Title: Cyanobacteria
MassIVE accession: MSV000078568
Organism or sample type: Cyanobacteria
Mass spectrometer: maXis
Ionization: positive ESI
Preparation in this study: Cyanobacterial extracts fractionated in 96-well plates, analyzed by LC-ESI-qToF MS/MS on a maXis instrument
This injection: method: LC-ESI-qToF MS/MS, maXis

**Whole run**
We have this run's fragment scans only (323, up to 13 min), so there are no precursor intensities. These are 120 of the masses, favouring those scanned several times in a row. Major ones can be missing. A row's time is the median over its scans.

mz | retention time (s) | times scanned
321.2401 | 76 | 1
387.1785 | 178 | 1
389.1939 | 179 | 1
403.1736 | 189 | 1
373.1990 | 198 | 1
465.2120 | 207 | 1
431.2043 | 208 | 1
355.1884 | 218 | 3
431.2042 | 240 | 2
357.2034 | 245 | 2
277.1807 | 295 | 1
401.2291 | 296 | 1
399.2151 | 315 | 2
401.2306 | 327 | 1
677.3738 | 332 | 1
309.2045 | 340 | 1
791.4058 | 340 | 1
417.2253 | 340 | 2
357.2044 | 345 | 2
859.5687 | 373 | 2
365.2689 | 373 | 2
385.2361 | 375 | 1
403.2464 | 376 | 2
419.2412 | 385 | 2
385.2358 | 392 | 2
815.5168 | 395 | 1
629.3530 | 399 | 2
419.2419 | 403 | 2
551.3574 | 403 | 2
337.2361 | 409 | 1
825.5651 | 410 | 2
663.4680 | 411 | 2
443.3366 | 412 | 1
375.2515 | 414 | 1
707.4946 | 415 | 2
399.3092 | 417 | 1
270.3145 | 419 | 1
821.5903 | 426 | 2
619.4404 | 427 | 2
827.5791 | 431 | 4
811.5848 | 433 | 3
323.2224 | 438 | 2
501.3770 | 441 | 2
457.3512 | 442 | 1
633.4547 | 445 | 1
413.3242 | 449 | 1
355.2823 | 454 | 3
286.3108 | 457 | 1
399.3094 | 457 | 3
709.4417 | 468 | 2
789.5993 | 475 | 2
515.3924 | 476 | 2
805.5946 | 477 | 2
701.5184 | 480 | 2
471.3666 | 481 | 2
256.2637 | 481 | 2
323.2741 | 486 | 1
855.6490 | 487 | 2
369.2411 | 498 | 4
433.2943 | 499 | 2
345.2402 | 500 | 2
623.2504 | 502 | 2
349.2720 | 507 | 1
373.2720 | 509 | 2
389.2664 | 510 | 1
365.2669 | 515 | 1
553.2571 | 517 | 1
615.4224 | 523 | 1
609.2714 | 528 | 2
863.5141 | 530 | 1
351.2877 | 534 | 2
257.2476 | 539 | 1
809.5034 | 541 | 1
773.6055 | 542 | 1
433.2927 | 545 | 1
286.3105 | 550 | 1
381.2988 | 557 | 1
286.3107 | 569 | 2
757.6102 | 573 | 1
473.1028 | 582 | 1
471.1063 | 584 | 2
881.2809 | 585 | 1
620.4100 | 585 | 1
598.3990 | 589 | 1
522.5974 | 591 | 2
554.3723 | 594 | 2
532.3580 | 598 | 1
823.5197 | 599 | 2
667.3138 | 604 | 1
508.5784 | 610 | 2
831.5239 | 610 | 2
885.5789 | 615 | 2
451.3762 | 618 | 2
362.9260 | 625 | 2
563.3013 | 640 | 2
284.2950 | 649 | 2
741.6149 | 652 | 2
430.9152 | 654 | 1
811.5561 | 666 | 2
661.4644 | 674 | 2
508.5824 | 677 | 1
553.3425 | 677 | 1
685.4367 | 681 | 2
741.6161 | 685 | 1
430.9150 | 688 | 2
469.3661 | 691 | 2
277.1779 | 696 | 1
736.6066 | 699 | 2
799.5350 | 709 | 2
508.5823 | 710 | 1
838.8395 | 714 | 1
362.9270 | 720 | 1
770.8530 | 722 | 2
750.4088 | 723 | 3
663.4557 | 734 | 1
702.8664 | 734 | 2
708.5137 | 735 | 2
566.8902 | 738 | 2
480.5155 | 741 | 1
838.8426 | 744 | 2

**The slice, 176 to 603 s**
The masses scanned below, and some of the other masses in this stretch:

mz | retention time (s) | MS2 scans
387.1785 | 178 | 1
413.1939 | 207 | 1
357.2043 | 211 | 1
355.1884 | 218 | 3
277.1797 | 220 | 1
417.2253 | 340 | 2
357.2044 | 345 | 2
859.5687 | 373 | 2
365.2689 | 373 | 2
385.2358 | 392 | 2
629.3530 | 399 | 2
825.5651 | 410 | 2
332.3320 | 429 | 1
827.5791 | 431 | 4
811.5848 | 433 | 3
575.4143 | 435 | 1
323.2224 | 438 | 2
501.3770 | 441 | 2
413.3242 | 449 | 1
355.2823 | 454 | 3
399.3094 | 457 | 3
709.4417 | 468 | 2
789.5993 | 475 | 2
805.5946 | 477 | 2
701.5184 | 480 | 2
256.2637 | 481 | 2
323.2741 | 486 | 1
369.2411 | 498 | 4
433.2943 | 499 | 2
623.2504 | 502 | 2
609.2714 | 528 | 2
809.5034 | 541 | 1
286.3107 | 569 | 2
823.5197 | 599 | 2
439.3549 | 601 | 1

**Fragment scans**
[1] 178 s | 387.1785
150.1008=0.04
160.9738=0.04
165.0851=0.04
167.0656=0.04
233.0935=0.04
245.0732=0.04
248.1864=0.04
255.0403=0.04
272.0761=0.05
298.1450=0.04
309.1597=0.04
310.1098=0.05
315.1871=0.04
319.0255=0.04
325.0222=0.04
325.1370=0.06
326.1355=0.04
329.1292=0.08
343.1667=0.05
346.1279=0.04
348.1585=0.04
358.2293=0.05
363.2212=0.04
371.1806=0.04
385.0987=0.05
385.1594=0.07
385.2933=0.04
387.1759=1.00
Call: Ion formula probably C20H28NaO6+. This scan alone may not settle the call.

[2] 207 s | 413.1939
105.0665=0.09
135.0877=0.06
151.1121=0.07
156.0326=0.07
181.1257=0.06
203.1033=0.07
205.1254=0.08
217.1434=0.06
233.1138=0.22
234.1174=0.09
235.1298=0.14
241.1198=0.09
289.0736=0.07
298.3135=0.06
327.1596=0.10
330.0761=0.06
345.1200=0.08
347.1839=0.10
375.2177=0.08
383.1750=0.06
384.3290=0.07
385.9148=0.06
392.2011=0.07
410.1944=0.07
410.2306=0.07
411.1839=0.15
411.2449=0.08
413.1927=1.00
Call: Ion formula probably C22H30NaO6+.

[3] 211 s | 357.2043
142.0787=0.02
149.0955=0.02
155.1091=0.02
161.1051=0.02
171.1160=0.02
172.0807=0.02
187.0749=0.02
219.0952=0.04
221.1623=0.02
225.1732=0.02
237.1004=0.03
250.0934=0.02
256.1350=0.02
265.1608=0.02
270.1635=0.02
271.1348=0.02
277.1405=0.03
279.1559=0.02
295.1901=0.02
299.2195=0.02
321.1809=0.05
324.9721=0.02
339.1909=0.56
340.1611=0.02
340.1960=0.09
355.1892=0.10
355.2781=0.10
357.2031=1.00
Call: Ion formula probably C20H30NaO4+. Estimated probability 0.66.
Peak formulas, by exact mass:
  279.1559 = C14H24NaO4+ (C6H6 lost)
  339.1909 = C20H28NaO3+ (H2O lost)
  357.2031 = C20H30NaO4+ precursor

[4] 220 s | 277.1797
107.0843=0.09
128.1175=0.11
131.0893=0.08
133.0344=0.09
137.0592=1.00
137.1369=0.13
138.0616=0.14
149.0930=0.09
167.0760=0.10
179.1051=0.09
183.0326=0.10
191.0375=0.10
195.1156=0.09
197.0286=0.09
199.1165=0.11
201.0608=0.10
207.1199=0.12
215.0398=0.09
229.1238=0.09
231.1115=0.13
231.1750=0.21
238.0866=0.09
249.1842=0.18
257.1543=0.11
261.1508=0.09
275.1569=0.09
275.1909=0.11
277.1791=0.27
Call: Ion formula probably C17H25O3+. Estimated probability 0.86.
Ranked candidates for C17H24O3 [M+H]+:
  shogaol, CCCCCC=CC(=O)CCc1ccc(O)c(OC)c1 (0.19)
  1-(3-hydroxy-4-methoxyphenyl)dec-3-en-5-one, CCCCCC(=O)C=CCCc1ccc(OC)c(O)c1 (0.05)
  none of these (0.76)
Peak formulas, by exact mass:
  107.0843 = C8H11+ (C9H14O3 lost)
  137.0592 = C8H9O2+ (C9H16O lost)
  179.1051 = C11H15O2+ (C6H10O lost)
  195.1156 = C15H15+
  229.1238 = C15H17O2+
  231.1750 = C16H23O+ (CH2O2 lost)
  249.1842 = C16H25O2+ (CO lost)
  261.1508 = C16H21O3+ (CH4 lost)
  277.1791 = C17H25O3+ precursor

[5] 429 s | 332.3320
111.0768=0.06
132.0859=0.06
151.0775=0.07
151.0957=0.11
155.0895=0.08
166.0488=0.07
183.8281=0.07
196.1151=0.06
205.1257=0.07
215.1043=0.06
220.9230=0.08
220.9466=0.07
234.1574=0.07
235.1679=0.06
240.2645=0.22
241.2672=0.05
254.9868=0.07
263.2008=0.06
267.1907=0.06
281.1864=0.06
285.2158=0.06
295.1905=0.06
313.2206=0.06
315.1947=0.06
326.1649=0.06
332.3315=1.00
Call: Ion formula probably C23H42N+.

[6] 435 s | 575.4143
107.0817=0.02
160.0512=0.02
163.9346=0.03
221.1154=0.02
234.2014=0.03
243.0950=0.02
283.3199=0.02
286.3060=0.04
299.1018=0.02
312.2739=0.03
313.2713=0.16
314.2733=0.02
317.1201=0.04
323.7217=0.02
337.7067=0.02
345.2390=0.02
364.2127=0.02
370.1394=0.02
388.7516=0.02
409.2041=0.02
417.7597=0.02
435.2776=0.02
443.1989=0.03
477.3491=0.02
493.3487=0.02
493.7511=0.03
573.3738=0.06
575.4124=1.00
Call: Ion formula probably C36H56NaO4+. Another ion of the same compound would help confirm this.

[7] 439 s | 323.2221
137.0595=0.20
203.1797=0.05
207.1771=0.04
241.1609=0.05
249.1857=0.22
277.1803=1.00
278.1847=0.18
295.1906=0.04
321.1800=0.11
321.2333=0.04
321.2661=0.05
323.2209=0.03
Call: Ion formula probably C19H31O4+. Estimated probability 0.54.
Peak formulas, by exact mass:
  137.0595 = C8H9O2+ (C11H22O2 lost)
  203.1797 = C15H23+ (C4H8O4 lost)
  241.1609 = C17H21O+
  249.1857 = C16H25O2+ (C3H6O2 lost)
  277.1803 = C17H25O3+ (C2H6O lost)
  323.2209 = C19H31O4+ precursor

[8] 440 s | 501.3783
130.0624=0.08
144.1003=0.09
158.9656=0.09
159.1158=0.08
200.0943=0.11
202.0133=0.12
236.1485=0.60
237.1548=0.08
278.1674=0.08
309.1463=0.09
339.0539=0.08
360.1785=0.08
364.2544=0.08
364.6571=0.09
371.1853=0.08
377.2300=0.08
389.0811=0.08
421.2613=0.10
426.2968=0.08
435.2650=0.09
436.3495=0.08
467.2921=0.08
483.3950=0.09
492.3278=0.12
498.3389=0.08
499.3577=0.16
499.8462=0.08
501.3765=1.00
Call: Ion formula probably C26H54NaO7+. Another ion of the same compound would help confirm this.

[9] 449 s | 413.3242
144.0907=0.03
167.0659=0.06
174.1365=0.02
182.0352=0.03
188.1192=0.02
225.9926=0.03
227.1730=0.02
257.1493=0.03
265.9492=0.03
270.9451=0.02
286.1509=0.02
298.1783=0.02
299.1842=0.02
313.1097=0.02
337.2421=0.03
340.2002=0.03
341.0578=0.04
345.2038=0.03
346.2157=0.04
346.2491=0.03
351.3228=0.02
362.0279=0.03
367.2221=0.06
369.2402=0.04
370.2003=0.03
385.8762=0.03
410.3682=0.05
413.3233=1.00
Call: Ion formula probably C22H46NaO5+. Another ion of the same compound would help confirm this.

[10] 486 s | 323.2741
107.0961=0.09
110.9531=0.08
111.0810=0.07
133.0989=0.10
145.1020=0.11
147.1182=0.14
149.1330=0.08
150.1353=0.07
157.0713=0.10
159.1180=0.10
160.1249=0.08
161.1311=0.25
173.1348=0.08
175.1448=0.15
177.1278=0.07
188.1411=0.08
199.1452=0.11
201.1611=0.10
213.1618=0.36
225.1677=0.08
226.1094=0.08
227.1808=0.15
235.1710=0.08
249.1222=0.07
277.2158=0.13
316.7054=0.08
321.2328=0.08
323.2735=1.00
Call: Ion formula probably C24H35+.

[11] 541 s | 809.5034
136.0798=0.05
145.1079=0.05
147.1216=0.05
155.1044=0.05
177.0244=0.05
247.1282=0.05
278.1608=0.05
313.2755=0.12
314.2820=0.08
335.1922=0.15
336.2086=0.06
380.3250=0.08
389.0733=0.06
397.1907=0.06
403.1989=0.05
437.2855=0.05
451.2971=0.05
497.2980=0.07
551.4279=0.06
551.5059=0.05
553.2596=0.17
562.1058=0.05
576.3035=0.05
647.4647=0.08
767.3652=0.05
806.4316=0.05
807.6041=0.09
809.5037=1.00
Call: Ion formula probably C46H75NaO8P+. Another ion of the same compound would help confirm this. Estimated probability 0.62.
Peak formulas, by exact mass:
  155.1044 = C7H16NaO2+
  247.1282 = C13H20NaO3+
  313.2755 = C19H37O3+
  809.5037 = C46H75NaO8P+ precursor

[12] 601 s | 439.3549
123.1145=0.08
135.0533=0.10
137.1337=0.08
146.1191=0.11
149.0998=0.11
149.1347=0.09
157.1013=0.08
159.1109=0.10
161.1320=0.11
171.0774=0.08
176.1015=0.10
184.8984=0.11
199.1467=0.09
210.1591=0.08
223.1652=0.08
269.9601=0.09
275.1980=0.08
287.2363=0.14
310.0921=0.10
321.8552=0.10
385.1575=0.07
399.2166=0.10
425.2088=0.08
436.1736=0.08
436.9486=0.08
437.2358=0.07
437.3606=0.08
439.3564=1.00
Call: Ion formula probably C30H47O2+.

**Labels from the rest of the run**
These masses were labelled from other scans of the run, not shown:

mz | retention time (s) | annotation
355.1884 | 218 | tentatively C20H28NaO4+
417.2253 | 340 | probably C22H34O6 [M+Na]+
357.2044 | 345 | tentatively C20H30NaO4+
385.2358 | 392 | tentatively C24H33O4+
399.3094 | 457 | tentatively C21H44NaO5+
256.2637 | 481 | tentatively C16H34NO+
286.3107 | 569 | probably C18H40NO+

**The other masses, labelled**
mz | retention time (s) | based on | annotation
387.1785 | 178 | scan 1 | tentatively C20H28NaO6+
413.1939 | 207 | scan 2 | tentatively C22H30NaO6+
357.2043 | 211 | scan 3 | tentatively C20H30NaO4+
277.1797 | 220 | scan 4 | tentatively C17H25O3+
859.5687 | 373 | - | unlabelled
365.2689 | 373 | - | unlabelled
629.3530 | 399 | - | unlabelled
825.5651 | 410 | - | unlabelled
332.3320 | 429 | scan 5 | tentatively C23H42N+
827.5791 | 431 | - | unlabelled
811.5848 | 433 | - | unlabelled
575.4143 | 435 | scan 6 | tentatively C36H56NaO4+
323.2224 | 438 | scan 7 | tentatively C19H31O4+
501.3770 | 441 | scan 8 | tentatively C26H54NaO7+, in a PEG-type series, so probably a contaminant
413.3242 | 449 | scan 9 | tentatively C22H46NaO5+, in a PEG-type series, so probably a contaminant
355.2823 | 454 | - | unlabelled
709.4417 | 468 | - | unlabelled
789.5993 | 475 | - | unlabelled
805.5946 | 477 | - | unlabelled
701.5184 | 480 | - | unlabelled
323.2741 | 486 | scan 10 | tentatively C24H35+
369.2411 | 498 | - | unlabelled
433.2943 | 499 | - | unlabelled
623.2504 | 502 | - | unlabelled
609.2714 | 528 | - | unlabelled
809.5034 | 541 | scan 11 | tentatively C46H75NaO8P+
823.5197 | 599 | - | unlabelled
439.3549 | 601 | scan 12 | tentatively C30H47O2+